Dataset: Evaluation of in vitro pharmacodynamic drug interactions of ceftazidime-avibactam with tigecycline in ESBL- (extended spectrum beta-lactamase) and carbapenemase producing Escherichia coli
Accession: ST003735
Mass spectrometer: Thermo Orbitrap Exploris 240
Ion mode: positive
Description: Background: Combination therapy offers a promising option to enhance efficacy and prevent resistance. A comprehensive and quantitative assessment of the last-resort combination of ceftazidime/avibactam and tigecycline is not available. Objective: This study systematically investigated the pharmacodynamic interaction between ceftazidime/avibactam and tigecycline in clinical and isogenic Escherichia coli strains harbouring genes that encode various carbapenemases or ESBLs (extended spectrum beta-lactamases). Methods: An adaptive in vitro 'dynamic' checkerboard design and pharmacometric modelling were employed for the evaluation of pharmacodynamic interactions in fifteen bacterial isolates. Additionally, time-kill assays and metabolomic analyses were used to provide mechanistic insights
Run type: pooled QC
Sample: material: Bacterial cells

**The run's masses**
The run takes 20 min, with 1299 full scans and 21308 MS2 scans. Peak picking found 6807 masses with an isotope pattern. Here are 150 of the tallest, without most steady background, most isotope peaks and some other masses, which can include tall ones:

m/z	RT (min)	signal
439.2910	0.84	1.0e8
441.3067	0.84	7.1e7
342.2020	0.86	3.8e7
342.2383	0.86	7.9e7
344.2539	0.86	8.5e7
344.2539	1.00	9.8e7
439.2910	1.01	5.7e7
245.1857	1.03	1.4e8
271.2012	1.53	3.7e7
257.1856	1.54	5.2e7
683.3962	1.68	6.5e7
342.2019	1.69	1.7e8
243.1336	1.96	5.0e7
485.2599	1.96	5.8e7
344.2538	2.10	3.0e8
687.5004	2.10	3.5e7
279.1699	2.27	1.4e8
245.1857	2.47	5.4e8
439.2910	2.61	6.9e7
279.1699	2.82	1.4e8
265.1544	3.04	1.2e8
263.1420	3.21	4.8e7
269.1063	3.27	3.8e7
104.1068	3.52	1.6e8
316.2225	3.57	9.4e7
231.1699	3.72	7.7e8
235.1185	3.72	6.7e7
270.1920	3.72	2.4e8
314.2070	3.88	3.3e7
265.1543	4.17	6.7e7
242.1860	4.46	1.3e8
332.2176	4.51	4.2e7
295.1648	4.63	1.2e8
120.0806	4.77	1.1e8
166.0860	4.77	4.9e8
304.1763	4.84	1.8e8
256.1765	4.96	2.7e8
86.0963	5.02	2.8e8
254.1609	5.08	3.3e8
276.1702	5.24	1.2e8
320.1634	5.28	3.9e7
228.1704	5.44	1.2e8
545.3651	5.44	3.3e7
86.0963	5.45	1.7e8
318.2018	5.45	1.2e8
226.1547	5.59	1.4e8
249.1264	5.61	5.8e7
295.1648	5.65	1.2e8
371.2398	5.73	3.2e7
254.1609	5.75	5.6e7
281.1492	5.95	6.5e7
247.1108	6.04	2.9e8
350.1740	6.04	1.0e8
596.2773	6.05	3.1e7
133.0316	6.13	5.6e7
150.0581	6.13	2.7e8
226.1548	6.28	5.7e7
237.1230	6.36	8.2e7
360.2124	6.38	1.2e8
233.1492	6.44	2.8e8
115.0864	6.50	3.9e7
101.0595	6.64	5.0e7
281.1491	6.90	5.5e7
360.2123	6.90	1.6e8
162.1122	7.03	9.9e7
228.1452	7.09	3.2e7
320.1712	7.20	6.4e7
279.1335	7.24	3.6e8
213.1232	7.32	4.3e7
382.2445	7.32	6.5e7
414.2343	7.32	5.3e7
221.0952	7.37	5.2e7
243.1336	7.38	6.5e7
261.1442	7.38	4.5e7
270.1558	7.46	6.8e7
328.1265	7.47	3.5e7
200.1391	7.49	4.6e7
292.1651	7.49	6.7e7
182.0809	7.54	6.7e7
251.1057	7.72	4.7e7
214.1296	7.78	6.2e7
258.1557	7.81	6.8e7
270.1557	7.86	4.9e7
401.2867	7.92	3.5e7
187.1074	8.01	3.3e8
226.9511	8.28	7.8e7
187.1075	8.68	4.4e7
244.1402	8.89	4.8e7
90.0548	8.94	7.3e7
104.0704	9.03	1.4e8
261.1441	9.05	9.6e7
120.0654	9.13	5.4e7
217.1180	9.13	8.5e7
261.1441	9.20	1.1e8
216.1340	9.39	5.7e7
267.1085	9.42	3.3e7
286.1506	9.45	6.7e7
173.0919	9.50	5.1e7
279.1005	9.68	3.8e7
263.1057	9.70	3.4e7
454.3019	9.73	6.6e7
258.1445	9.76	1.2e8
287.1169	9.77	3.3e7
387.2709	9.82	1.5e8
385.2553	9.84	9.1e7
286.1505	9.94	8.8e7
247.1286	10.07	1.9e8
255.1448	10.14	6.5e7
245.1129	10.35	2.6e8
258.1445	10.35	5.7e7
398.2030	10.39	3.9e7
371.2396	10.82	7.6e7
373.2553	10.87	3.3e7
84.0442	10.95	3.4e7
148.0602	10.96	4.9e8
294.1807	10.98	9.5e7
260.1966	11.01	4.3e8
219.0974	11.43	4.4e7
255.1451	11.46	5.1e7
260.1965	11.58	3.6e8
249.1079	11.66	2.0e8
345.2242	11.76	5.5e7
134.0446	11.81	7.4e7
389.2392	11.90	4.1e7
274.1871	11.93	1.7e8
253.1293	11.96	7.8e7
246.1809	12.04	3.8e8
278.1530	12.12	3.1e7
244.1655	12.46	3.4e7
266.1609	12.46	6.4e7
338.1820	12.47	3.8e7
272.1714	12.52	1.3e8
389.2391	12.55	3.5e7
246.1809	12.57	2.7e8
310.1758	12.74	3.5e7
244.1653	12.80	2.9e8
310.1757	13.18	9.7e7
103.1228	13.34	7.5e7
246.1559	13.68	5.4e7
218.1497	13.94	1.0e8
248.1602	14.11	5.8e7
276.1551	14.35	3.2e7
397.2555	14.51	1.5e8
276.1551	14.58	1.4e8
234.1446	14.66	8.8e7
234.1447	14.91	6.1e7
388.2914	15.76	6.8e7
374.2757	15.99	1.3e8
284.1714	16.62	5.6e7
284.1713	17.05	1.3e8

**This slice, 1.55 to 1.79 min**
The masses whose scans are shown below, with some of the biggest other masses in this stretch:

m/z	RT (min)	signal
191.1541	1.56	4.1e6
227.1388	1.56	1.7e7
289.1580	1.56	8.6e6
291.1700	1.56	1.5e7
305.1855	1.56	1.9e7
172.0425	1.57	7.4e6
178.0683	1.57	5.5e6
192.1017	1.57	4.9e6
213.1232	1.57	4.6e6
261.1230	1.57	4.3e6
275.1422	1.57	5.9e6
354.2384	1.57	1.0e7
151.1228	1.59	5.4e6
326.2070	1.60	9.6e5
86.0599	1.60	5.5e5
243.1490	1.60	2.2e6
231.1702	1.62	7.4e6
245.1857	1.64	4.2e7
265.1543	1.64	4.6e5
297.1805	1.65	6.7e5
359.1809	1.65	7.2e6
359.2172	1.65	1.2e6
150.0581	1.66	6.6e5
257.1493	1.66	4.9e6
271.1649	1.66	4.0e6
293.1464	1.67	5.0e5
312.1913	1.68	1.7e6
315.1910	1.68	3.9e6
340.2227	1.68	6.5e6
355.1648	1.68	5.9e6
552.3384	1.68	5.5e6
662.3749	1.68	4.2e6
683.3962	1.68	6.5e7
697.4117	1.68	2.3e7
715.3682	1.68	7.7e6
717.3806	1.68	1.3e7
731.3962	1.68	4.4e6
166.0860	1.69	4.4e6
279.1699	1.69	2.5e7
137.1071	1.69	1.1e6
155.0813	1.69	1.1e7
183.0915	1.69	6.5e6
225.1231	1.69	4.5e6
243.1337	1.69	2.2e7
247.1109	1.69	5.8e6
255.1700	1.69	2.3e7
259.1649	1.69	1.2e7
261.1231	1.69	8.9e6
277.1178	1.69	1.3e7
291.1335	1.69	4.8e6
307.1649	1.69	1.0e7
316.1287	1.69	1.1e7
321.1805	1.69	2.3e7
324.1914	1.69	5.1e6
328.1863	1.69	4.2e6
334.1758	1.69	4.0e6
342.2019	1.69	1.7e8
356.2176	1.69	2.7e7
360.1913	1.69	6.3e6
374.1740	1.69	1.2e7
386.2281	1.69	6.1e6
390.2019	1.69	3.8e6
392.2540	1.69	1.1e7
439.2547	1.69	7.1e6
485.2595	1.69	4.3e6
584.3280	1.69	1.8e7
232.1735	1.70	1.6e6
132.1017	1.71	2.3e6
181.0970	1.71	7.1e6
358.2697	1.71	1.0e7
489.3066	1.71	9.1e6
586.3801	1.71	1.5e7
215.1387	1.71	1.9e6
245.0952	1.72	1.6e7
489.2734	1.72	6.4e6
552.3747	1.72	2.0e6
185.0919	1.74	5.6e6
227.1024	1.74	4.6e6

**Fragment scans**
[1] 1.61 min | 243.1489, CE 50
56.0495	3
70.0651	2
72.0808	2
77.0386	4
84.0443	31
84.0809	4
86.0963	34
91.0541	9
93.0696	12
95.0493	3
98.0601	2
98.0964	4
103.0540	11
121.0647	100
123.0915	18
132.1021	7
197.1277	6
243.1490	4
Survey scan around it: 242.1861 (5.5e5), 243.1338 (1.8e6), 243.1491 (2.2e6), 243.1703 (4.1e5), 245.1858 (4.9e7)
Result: Ion formula C15H19N2O+; adduct and structure open. Estimated probability 0.99.
Assigned peaks: 243.1490 C15H19N2O+ precursor | 123.0915 C7H11N2+ (loss of C8H8O) | 121.0647 C8H9O+ (loss of C7H10N2) | 103.0540 C8H7+ (loss of C7H12N2O) | 98.0964 C6H12N+ (loss of C9H7NO) | 93.0696 C7H9+ (loss of C8H10N2O) | 91.0541 C7H7+ (loss of C8H12N2O) | 86.0963 C5H12N+ (loss of C10H7NO) | 84.0809 C5H10N+ (loss of C10H9NO) | 84.0443 C4H6NO+ (loss of C11H13N)

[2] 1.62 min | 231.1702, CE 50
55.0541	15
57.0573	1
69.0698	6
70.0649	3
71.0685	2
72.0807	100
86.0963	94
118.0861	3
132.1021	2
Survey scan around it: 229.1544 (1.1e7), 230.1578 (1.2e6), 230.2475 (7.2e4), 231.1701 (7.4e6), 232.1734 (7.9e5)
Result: C11H22N2O3, seen as [M+H]+. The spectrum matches ValylIsoleucine, CCC(C)C(NC(=O)C(N)C(C)C)C(=O)O (MSI level 2). Ambiguous: Leucylvaline (CC(C)CC(N)C(=O)NC(C(=O)O)C(C)C) fits too. Belongs to Organic acids and derivatives / Carboxylic acids and derivatives.
Assigned peaks: 132.1021 C6H14NO2+ (loss of C5H9NO) | 86.0963 C5H12N+ (loss of C6H11NO3) | 72.0807 C4H10N+ (loss of C7H13NO3) | 70.0649 C4H8N+ (loss of C7H15NO3) | 55.0541 C4H7+ (loss of C7H16N2O3)

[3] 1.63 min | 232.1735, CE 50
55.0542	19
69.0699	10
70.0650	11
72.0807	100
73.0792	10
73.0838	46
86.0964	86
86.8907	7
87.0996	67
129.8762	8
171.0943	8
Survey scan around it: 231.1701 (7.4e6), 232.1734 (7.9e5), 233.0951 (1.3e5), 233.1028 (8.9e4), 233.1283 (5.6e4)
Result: Tentatively ValylIsoleucine, CCC(C)C(NC(=O)C(N)C(C)C)C(=O)O or a related isomer (C11H22N2O3, [M+H]+). Estimated probability 0.51. Class: Carboxylic acids and derivatives. What was isolated is the M+1 isotope of that ion.

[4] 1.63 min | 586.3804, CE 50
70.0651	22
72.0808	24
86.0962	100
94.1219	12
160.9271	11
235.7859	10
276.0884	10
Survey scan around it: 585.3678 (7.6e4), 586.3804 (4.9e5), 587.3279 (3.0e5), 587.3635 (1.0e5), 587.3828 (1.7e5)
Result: Tentative composition C28H52N5O8+. Estimated probability 0.63.
Assigned peaks: 276.0884 C15H10N5O+ | 86.0962 C5H12N+ | 72.0808 C4H10N+ | 70.0651 C4H8N+

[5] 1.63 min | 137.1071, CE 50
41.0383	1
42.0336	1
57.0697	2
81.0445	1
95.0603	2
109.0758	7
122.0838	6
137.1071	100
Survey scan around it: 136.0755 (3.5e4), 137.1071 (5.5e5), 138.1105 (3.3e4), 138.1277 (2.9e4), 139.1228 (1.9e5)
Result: Ion formula C8H13N2+; adduct and structure open. Estimated probability 1.00.
Assigned peaks: 137.1071 C8H13N2+ precursor | 122.0838 C7H10N2+• | 109.0758 C6H9N2+ (loss of C2H4) | 95.0603 C5H7N2+ (loss of C3H6) | 81.0445 C4H5N2+ (loss of C4H8) | 57.0697 C4H9+ (loss of C4H4N2) | 42.0336 C2H4N+ (loss of C6H9N) | 41.0383 C3H5+ (loss of C5H8N2)

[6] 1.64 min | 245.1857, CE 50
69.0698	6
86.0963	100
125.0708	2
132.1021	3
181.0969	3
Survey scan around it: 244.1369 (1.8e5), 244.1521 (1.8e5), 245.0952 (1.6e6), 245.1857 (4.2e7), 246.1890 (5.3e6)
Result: C12H25N2O3+; most likely C12H24N2O3 as [M+H]+. No structure assigned. Estimated probability 1.00. Class: Carboxylic acids and derivatives.
Candidates for C12H24N2O3 [M+H]+, with the chance of each: Isoleucylisoleucine, CCC(C)C(N)C(=O)NC(C(=O)O)C(C)CC, p=0.06 | Leucylleucine, CC(C)CC(N)C(=O)NC(CC(C)C)C(=O)O, p=0.05 | H-Leu-Ile-OH, CCC(C)C(NC(=O)C(N)CC(C)C)C(=O)O, p=0.05 | H-Ile-Leu-OH, CCC(C)C(N)C(=O)NC(CC(C)C)C(=O)O, p=0.04 | something else, p=0.80
Assigned peaks: 86.0963 C5H12N+ (loss of C7H13NO3) | 69.0698 C5H9+ (loss of C7H16N2O3)

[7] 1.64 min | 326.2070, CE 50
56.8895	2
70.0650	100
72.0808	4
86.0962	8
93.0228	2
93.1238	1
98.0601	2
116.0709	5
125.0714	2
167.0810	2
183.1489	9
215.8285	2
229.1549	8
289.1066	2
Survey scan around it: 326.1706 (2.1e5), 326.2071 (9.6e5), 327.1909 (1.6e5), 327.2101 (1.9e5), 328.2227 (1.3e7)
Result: C16H28N3O4+; most likely C16H27N3O4 as [M+H]+. No structure assigned. Estimated probability 0.99.
Candidates for C16H27N3O4 [M+H]+, with the chance of each: Pro-Ile-Pro, CCC(C)C(NC(=O)C1CCCN1)C(=O)N1CCCC1C(=O)O, p=0.16 | Ile-Pro-Pro, CCC(C)C(N)C(=O)N1CCCC1C(=O)N1CCCC1C(=O)O, p=0.08 | Pro-Leu-Pro, CC(C)CC(NC(=O)C1CCCN1)C(=O)N1CCCC1C(=O)O, p=0.07 | something else, p=0.69
Assigned peaks: 229.1549 C11H21N2O3+ (loss of C5H7NO) | 183.1489 C10H19N2O+ (loss of C6H9NO3) | 116.0709 C5H10NO2+ | 86.0962 C5H12N+ | 72.0808 C4H10N+ | 70.0650 C4H8N+

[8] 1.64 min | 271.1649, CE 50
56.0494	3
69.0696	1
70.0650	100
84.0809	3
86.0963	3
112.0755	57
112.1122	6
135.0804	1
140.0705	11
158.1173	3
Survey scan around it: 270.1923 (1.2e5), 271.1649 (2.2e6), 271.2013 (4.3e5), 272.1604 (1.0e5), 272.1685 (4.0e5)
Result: C13H23N2O4+; most likely C13H22N2O4 as [M+H]+. No structure assigned. Estimated probability 0.99. Class: Carboxylic acids and derivatives.
Assigned peaks: 140.0705 C7H10NO2+ (loss of C6H13NO2) | 112.1122 C7H14N+ (loss of C6H9NO4) | 112.0755 C6H10NO+ (loss of C7H13NO3) | 70.0650 C4H8N+

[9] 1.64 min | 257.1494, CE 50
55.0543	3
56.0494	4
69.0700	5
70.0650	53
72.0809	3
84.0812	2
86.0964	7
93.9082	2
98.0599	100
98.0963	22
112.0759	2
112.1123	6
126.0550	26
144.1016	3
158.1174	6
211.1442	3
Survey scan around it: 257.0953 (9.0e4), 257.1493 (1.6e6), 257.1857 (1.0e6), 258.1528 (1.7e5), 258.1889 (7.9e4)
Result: Ion formula C12H21N2O4+; adduct and structure open. Estimated probability 0.90. Class: Carboxylic acids and derivatives.
Assigned peaks: 158.1174 C8H16NO2+ (loss of C4H5NO2) | 126.0550 C6H8NO2+ (loss of C6H13NO2) | 112.1123 C7H14N+ (loss of C5H7NO4) | 98.0963 C6H12N+ (loss of C6H9NO4) | 98.0599 C5H8NO+ (loss of C7H13NO3) | 86.0964 C5H12N+ (loss of C7H9NO4) | 70.0650 C4H8N+ (loss of C8H13NO4) | 69.0700 C5H9+ (loss of C7H12N2O4) | 56.0494 C3H6N+

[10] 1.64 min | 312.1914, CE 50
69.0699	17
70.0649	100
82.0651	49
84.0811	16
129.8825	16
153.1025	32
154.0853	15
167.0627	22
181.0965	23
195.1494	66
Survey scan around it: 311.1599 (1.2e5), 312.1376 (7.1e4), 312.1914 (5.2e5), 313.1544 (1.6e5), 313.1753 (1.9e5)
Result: C15H26N3O4+; most likely C15H25N3O4 as [M+H]+. No structure assigned. Estimated probability 0.72.
Assigned peaks: 195.1494 C11H19N2O+ (loss of C4H7NO3) | 181.0965 C9H13N2O2+ (loss of C6H13NO2) | 154.0853 C8H12NO2+ (loss of C7H14N2O2) | 153.1025 C8H13N2O+ (loss of C7H13NO3) | 84.0811 C5H10N+ | 82.0651 C5H8N+ | 70.0649 C4H8N+ | 69.0699 C5H9+

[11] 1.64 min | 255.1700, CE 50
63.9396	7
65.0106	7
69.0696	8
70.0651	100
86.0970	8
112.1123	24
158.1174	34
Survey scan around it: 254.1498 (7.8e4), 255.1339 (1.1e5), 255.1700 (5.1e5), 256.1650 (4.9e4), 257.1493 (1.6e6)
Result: C13H23N2O3+; most likely C13H22N2O3 as [M+H]+. No structure assigned. Estimated probability 0.76. Class: Carboxylic acids and derivatives.
Assigned peaks: 158.1174 C8H16NO2+ (loss of C5H7NO) | 112.1123 C7H14N+ (loss of C6H9NO3) | 86.0970 C5H12N+ (loss of C8H11NO3) | 70.0651 C4H8N+ (loss of C9H15NO3) | 69.0696 C5H9+ (loss of C8H14N2O3)

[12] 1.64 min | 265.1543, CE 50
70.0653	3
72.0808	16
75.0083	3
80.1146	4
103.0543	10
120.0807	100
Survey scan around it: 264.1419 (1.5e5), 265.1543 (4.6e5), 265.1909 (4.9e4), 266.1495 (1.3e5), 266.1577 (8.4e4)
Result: Likely Phenylalanylvaline, CC(C)C(NC(=O)C(N)Cc1ccccc1)C(=O)O or a close isomer (C14H20N2O3, [M+H]+). Estimated probability 0.79. Class: Carboxylic acids and derivatives.
Assigned peaks: 120.0807 C8H10N+ (loss of C6H11NO3) | 103.0543 C8H7+ (loss of C6H14N2O3) | 72.0808 C4H10N+ (loss of C10H11NO3)

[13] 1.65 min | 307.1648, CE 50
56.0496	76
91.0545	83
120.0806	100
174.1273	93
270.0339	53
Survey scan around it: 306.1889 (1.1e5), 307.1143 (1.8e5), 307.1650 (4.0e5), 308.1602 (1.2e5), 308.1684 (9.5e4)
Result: C16H23N2O4+; most likely C16H22N2O4 as [M+H]+. No structure assigned. Estimated probability 0.71.
Candidates for C16H22N2O4 [M+H]+, with the chance of each: benzyl 4-[methoxy(methyl)carbamoyl]piperidine-1-carboxylate, CON(C)C(=O)C1CCN(C(=O)OCc2ccccc2)CC1, p=0.15 | something else, p=0.85
Assigned peaks: 174.1273 C12H16N+ (loss of C4H7NO4) | 120.0806 C8H10N+ (loss of C8H13NO4) | 91.0545 C7H7+ | 56.0496 C3H6N+

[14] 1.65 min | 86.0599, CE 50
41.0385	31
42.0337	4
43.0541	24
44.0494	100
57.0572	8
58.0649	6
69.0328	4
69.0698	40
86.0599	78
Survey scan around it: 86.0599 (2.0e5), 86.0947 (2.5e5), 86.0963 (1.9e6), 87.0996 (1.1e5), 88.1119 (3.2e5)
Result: C4H8NO+; most likely C4H7NO as [M+H]+. No structure assigned. Estimated probability 0.90.
Candidates for C4H7NO [M+H]+, with the chance of each: pyrrolidin-3-one, O=C1CCNC1, p=0.10 | 2-methylazetidin-3-one, CC1NCC1=O, p=0.03 | something else, p=0.87
Assigned peaks: 86.0599 C4H8NO+ precursor | 58.0649 C3H8N+ (loss of CO) | 44.0494 C2H6N+ (loss of C2H2O) | 43.0541 C3H7+ (loss of HNCO) | 42.0337 C2H4N+ (loss of C2H4O) | 41.0385 C3H5+ (loss of CH3NO)

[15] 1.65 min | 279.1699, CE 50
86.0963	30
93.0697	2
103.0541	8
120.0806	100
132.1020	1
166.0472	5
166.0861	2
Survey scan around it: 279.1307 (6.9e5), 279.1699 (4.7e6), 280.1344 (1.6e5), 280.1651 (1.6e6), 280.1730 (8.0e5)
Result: Tentatively H-Phe-Leu-OH, CC(C)CC(NC(=O)C(N)Cc1ccccc1)C(=O)O or a related isomer (C15H22N2O3, [M+H]+). Estimated probability 0.54. Class: Carboxylic acids and derivatives.
Assigned peaks: 120.0806 C8H10N+ (loss of C7H13NO3) | 103.0541 C8H7+ (loss of C7H16N2O3) | 86.0963 C5H12N+ (loss of C10H11NO3)

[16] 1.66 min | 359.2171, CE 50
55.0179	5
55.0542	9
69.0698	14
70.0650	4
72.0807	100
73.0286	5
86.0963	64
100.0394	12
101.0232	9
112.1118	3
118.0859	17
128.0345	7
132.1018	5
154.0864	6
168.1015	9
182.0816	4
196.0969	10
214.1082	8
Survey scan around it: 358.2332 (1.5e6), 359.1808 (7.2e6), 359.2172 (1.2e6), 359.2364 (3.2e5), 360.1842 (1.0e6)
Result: C17H31N2O6+; most likely C17H30N2O6 as [M+H]+. No structure assigned. Estimated probability 0.98. Class: Carboxylic acids and derivatives.
Assigned peaks: 196.0969 C10H14NO3+ (loss of C7H17NO3) | 182.0816 C9H12NO3+ (loss of C8H19NO3) | 168.1015 C9H14NO2+ (loss of C8H17NO4) | 154.0864 C8H12NO2+ | 132.1018 C6H14NO2+ | 128.0345 C5H6NO3+ | 118.0859 C5H12NO2+ | 101.0232 C4H5O3+ | 100.0394 C4H6NO2+ | 86.0963 C5H12N+ | 73.0286 C3H5O2+ | 72.0807 C4H10N+ | 70.0650 C4H8N+ | 69.0698 C5H9+ | 55.0542 C4H7+ | 55.0179 C3H3O+

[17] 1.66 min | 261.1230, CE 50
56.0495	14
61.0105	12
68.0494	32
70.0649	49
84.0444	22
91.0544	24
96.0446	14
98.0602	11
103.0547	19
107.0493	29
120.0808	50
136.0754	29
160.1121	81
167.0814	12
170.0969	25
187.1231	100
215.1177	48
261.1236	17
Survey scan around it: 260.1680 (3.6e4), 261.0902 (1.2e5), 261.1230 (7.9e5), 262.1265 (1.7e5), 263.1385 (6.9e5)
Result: Ion formula C14H17N2O3+; adduct and structure open. Estimated probability 1.00. Class: Carboxylic acids and derivatives.
Candidates for C14H16N2O3 [M+H]+, with the chance of each: cyclo(-L-Phe-D-6-Hyp), O=C1C(Cc2ccccc2)N=C(O)C2(O)CCCN12, p=0.14 | cyclo(Phe-4-Hyp), O=C1C(Cc2ccccc2)N=C(O)C2CC(O)CN12, p=0.06 | 3S-hydroxylcyclo(S-Pro-S-Phe), O=C1NC(Cc2ccccc2)C(=O)N2C(O)CCC12, p=0.06 | something else, p=0.74
Assigned peaks: 261.1236 C14H17N2O3+ precursor | 215.1177 C13H15N2O+ (loss of CH2O2) | 187.1231 C12H15N2+ (loss of C2H2O3) | 170.0969 C12H12N+ (loss of C2H5NO3) | 167.0814 C8H11N2O2+ (loss of C6H6O) | 160.1121 C11H14N+ (loss of C3H3NO3) | 136.0754 C8H10NO+ (loss of C6H7NO2) | 120.0808 C8H10N+ (loss of C6H7NO3) | 107.0493 C7H7O+ (loss of C7H10N2O2) | 103.0547 C8H7+ (loss of C6H10N2O3) | 98.0602 C5H8NO+ (loss of C9H9NO2) | 96.0446 C5H6NO+ (loss of C9H11NO2) | 91.0544 C7H7+ (loss of C7H10N2O3) | 84.0444 C4H6NO+ (loss of C10H11NO2) | 70.0649 C4H8N+ (loss of C10H9NO3) | 68.0494 C4H6N+ (loss of C10H11NO3) | 56.0495 C3H6N+

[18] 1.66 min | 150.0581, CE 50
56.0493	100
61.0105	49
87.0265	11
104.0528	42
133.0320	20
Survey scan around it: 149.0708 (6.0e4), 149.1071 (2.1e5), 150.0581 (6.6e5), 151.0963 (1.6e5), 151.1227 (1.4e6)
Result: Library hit: Methionine; C5H11NO2S; [M+H]+; CSCCC(N)C(=O)O. Class: Carboxylic acids and derivatives.
Assigned peaks: 133.0320 C5H9O2S+ (loss of NH3) | 104.0528 C4H10NS+ (loss of CH2O2) | 87.0265 C4H7S+ (loss of CH5NO2) | 61.0105 C2H5S+ (loss of C3H7NO2) | 56.0493 C3H6N+ (loss of C2H6O2S)

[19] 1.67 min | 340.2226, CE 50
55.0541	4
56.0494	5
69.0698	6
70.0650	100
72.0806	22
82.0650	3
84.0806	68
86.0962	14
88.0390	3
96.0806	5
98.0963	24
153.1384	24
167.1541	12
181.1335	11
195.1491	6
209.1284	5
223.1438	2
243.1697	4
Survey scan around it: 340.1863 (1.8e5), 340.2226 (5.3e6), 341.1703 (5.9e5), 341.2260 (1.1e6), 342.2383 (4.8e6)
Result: C17H30N3O4+; most likely C17H29N3O4 as [M+H]+. No structure assigned. Estimated probability 0.75.
Assigned peaks: 209.1284 C11H17N2O2+ (loss of C6H13NO2) | 195.1491 C11H19N2O+ (loss of C6H11NO3) | 181.1335 C10H17N2O+ (loss of C7H13NO3) | 167.1541 C10H19N2+ (loss of C7H11NO4) | 153.1384 C9H17N2+ (loss of C8H13NO4) | 98.0963 C6H12N+ | 96.0806 C6H10N+ | 86.0962 C5H12N+ | 84.0806 C5H10N+ | 72.0806 C4H10N+ | 70.0650 C4H8N+ | 69.0698 C5H9+ | 56.0494 C3H6N+ | 55.0541 C4H7+

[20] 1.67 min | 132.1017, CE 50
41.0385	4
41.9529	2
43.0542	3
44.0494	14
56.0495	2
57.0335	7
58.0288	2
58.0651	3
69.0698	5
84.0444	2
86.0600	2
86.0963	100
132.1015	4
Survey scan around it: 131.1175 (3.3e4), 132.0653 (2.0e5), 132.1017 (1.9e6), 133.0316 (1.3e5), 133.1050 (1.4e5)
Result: Formula C6H13NO2, ion [M+H]+. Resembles Leucine (CC(C)CC(N)C(=O)O) but not peak for peak; possibly an isomer. The spectrum does not separate it from Norleucine (CCCCC(N)C(=O)O). Class: Organic acids and derivatives / Carboxylic acids and derivatives.
Assigned peaks: 132.1015 C6H14NO2+ precursor | 86.0963 C5H12N+ (loss of CH2O2) | 69.0698 C5H9+ (loss of CH5NO2) | 44.0494 C2H6N+ (loss of C4H8O2) | 43.0542 C3H7+ (loss of C3H7NO2) | 41.0385 C3H5+ (loss of C3H9NO2)

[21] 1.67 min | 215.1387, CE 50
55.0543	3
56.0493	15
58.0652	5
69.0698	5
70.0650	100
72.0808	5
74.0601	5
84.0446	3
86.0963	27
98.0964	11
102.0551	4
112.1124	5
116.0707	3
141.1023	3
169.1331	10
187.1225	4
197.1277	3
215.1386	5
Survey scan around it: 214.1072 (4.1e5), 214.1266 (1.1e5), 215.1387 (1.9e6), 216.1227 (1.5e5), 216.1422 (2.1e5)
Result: Formula C10H18N2O3, ion [M+H]+. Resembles H-Pro-Val-OH (CC(C)C(NC(=O)C1CCCN1)C(=O)O) but not peak for peak; possibly an isomer. (Organic acids and derivatives > Carboxylic acids and derivatives).
Assigned peaks: 215.1386 C10H19N2O3+ precursor | 169.1331 C9H17N2O+ (loss of CH2O2) | 116.0707 C5H10NO2+ (loss of C5H9NO) | 86.0963 C5H12N+ (loss of C5H7NO3) | 84.0446 C4H6NO+ (loss of C6H13NO2) | 74.0601 C3H8NO+ (loss of C7H11NO2) | 72.0808 C4H10N+ (loss of C6H9NO3) | 70.0650 C4H8N+ (loss of C6H11NO3) | 69.0698 C5H9+ (loss of C5H10N2O3) | 55.0543 C4H7+ (loss of C6H12N2O3)

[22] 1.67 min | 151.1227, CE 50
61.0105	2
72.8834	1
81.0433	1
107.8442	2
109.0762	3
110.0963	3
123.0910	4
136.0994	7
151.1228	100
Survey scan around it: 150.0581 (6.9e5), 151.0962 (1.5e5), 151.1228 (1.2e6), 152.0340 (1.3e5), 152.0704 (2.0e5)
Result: Ion formula C9H15N2+; adduct and structure open. Estimated probability 1.00.
Assigned peaks: 151.1228 C9H15N2+ precursor | 136.0994 C8H12N2+• | 123.0910 C7H11N2+ (loss of C2H4) | 110.0963 C7H12N+ (loss of C2H3N) | 109.0762 C6H9N2+ (loss of C3H6)

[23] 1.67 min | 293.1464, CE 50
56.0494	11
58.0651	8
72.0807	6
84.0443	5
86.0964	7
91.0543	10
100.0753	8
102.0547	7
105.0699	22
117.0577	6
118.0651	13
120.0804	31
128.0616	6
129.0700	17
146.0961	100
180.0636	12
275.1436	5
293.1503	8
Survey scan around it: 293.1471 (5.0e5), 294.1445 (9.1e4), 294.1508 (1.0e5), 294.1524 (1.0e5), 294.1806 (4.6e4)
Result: C13H22N2NaO4+; most likely C13H22N2O4 as [M+Na]+. No structure assigned. Estimated probability 0.92. Class: Carboxylic acids and derivatives. This ion alone may not settle the call.
Assigned peaks: 293.1503 C13H22N2NaO4+ precursor | 180.0636 C7H11NNaO3+ (loss of C6H11NO) | 146.0961 C10H12N+ | 129.0700 C10H9+ | 120.0804 C8H10N+ (loss of C5H12NNaO4) | 118.0651 C8H8N+ | 105.0699 C8H9+ (loss of C5H13N2NaO4) | 102.0547 C4H8NO2+ (loss of C9H14NNaO2) | 100.0753 C5H10NO+ (loss of C8H12NNaO3) | 91.0543 C7H7+ | 86.0964 C5H12N+ | 84.0443 C4H6NO+ | 72.0807 C4H10N+ | 58.0651 C3H8N+ | 56.0494 C3H6N+

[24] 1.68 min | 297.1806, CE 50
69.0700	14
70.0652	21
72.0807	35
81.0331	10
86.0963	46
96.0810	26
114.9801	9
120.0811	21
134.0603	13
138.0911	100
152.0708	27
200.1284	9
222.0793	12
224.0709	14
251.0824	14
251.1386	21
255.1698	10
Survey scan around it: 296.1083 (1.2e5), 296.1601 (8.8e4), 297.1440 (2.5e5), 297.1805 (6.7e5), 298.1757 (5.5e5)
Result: Tentative composition C15H25N2O4+. Estimated probability 0.84.
Assigned peaks: 255.1698 C13H23N2O3+ (loss of C2H2O) | 251.1386 C13H19N2O3+ (loss of C2H6O) | 200.1284 C10H18NO3+ (loss of C5H7NO) | 152.0708 C8H10NO2+ (loss of C7H15NO2) | 138.0911 C8H12NO+ (loss of C7H13NO3) | 134.0603 C8H8NO+ (loss of C7H17NO3) | 120.0811 C8H10N+ (loss of C7H15NO4) | 96.0810 C6H10N+ | 86.0963 C5H12N+ | 81.0331 C5H5O+ | 72.0807 C4H10N+ | 70.0652 C4H8N+ | 69.0700 C5H9+

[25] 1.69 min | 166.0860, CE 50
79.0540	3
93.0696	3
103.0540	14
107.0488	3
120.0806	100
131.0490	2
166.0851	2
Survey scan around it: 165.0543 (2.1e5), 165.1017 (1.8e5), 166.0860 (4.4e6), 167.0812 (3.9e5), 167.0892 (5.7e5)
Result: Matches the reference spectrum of Phenylalanine. Formula C9H11NO2, ion [M+H]+, structure NC(Cc1ccccc1)C(=O)O. (Organic acids and derivatives > Carboxylic acids and derivatives).
Assigned peaks: 166.0851 C9H12NO2+ precursor | 131.0490 C9H7O+ (loss of H2O + NH3) | 120.0806 C8H10N+ (loss of CH2O2) | 107.0488 C7H7O+ (loss of C2H5NO) | 103.0540 C8H7+ (loss of CH5NO2) | 93.0696 C7H9+ (loss of C2H3NO2) | 79.0540 C6H7+ (loss of C3H5NO2)

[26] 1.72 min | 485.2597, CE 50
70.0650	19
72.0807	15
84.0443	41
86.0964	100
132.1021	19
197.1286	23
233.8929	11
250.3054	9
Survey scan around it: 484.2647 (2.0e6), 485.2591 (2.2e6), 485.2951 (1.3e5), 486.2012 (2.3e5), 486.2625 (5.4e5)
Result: Tentative composition C22H37N4O8+. Estimated probability 0.68.
Assigned peaks: 197.1286 C10H17N2O2+ | 132.1021 C6H14NO2+ | 86.0964 C5H12N+ | 84.0443 C4H6NO+ | 72.0807 C4H10N+ | 70.0650 C4H8N+

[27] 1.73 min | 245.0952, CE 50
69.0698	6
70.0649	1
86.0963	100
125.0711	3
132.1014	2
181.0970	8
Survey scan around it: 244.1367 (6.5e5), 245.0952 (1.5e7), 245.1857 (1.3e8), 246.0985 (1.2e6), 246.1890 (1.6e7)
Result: C10H17N2O3S+; most likely C10H16N2O3S as [M+H]+. No structure assigned. Estimated probability 0.76. Class: Carboxylic acids and derivatives. The spectrum may be mixed.
Candidates for C10H16N2O3S [M+H]+, with the chance of each: Cyclo(L-Pro-OMet), C[S+]([O-])CCC1NC(=O)C2CCCN2C1=O, p=0.15 | something else, p=0.85
Assigned peaks: 181.0970 C9H13N2O2+ (loss of CH4OS) | 86.0963 C5H12N+ (loss of C5H5NO3S) | 69.0698 C5H9+ (loss of C5H8N2O3S)

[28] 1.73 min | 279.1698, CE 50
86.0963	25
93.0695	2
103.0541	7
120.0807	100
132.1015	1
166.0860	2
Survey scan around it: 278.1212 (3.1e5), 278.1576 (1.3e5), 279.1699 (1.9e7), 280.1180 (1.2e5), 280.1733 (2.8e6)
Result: Tentatively H-Phe-Leu-OH, CC(C)CC(NC(=O)C(N)Cc1ccccc1)C(=O)O or a related isomer (C15H22N2O3, [M+H]+). Estimated probability 0.55. Class: Carboxylic acids and derivatives.
Assigned peaks: 120.0807 C8H10N+ (loss of C7H13NO3) | 103.0541 C8H7+ (loss of C7H16N2O3) | 86.0963 C5H12N+ (loss of C10H11NO3)

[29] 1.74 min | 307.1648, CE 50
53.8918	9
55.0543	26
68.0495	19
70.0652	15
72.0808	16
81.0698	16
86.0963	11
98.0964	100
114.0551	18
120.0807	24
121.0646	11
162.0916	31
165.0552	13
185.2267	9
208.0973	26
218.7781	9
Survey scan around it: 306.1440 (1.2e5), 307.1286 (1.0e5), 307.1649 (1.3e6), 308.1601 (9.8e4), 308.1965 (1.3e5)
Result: C16H23N2O4+; most likely C16H22N2O4 as [M+H]+. No structure assigned. Estimated probability 0.88. Class: Carboxylic acids and derivatives.
Assigned peaks: 208.0973 C11H14NO3+ (loss of C5H9NO) | 165.0552 C9H9O3+ (loss of C7H14N2O) | 162.0916 C10H12NO+ (loss of C6H11NO3) | 121.0646 C8H9O+ (loss of C8H14N2O3) | 120.0807 C8H10N+ (loss of C8H13NO4) | 114.0551 C5H8NO2+ (loss of C11H15NO2) | 98.0964 C6H12N+ | 86.0963 C5H12N+ | 81.0698 C6H9+ | 72.0808 C4H10N+ | 70.0652 C4H8N+ | 68.0495 C4H6N+ | 55.0543 C4H7+

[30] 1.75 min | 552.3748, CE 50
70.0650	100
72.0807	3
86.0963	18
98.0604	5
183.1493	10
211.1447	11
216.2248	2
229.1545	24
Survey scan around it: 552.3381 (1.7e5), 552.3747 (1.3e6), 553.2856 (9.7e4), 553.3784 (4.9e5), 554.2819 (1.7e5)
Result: Ion formula C28H50N5O6+; adduct and structure open. Estimated probability 1.00. Class: Carboxylic acids and derivatives.
Assigned peaks: 229.1545 C11H21N2O3+ | 211.1447 C11H19N2O2+ | 183.1493 C10H19N2O+ | 98.0604 C5H8NO+ | 86.0963 C5H12N+ | 70.0650 C4H8N+

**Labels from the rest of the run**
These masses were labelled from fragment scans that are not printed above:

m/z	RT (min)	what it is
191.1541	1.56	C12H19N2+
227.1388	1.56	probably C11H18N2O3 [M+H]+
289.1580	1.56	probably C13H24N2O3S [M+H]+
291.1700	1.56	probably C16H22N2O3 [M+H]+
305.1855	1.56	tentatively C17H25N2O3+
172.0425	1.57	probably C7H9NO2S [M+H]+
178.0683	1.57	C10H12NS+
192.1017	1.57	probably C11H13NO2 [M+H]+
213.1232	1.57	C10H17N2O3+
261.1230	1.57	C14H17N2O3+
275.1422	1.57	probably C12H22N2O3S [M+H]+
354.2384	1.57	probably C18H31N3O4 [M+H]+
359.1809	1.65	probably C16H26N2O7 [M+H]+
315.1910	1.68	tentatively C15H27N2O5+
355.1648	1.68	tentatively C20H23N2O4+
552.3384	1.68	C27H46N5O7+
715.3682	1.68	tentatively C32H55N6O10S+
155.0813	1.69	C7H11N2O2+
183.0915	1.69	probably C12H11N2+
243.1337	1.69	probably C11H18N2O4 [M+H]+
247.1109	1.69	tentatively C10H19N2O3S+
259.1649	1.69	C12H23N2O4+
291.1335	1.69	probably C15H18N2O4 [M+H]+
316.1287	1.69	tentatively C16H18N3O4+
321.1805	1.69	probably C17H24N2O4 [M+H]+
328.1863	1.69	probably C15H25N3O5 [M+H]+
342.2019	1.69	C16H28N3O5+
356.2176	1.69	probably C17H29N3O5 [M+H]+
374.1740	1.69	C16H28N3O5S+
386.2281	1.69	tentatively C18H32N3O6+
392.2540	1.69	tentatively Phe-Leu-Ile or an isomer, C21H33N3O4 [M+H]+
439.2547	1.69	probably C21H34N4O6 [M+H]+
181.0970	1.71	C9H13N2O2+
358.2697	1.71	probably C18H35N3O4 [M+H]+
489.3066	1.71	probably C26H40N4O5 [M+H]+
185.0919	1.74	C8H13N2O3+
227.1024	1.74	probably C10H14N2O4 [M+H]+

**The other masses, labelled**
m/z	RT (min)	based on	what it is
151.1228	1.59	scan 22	C9H15N2+
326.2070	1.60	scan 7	probably C16H27N3O4 [M+H]+
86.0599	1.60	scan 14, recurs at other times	probably C4H7NO [M+H]+ (perhaps background, or a peak's tail)
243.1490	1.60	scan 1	C15H19N2O+
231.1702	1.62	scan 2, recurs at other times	putatively ValylIsoleucine or an isomer, C11H22N2O3 [M+H]+ (perhaps background, or a peak's tail)
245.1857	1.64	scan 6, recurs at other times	probably C12H24N2O3 [M+H]+ (perhaps background, or a peak's tail)
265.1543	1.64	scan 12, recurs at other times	likely Phenylalanylvaline or an isomer, C14H20N2O3 [M+H]+ (perhaps background, or a peak's tail)
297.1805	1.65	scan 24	tentatively C15H25N2O4+
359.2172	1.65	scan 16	probably C17H30N2O6 [M+H]+
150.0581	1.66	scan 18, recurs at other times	putatively Methionine, C5H11NO2S [M+H]+ (perhaps background, or a peak's tail)
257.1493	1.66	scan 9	C12H21N2O4+
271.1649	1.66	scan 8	probably C13H22N2O4 [M+H]+
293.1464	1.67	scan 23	probably C13H22N2O4 [M+Na]+
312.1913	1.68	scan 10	probably C15H25N3O4 [M+H]+
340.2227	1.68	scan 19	probably C17H29N3O4 [M+H]+
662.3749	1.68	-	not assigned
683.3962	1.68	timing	probably [2M+H]+ of the molecule that gives 342.2019 (C16H27N3O5)
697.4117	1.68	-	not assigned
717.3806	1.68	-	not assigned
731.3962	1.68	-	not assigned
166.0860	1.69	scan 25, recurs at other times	putatively Phenylalanine, C9H11NO2 [M+H]+ (perhaps background, or a peak's tail)
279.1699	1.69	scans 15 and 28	tentatively H-Phe-Leu-OH or an isomer, C15H22N2O3 [M+H]+
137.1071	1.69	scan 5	C8H13N2+
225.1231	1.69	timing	probably [M+H-H2O]+ of the molecule that gives 243.1337 (C11H18N2O4)
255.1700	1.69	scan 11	probably C13H22N2O3 [M+H]+
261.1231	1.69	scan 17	C14H17N2O3+
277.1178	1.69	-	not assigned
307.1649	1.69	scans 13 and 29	probably C16H22N2O4 [M+H]+
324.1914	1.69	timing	probably [M+H-H2O]+ of the molecule that gives 342.2019 (C16H27N3O5)
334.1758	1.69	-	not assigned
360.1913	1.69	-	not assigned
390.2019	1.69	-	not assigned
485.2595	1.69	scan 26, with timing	probably [2M+H]+ of the molecule that gives 243.1337 (C11H18N2O4)
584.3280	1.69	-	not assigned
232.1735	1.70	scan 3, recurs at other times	perhaps an isotope peak of C11H23N2O3+ (perhaps background, or a peak's tail)
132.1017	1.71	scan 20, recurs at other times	tentatively Leucine or an isomer, C6H13NO2 [M+H]+ (perhaps background, or a peak's tail)
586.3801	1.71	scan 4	tentatively C28H52N5O8+
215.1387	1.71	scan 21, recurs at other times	tentatively H-Pro-Val-OH or an isomer, C10H18N2O3 [M+H]+ (perhaps background, or a peak's tail)
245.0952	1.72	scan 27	probably C10H16N2O3S [M+H]+ (the spectrum may be mixed)
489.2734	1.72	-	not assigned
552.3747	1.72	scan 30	C28H50N5O6+

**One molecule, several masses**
- At 1.69 min, 3 masses probably come from one molecule, C11H18N2O4: 243.1337 [M+H]+, 225.1231 [M+H-H2O]+ and 485.2595 [2M+H]+.
- At 1.69 min, 3 masses probably come from one molecule, C16H27N3O5: 342.2019 [M+H]+, 324.1914 [M+H-H2O]+ and 683.3962 [2M+H]+.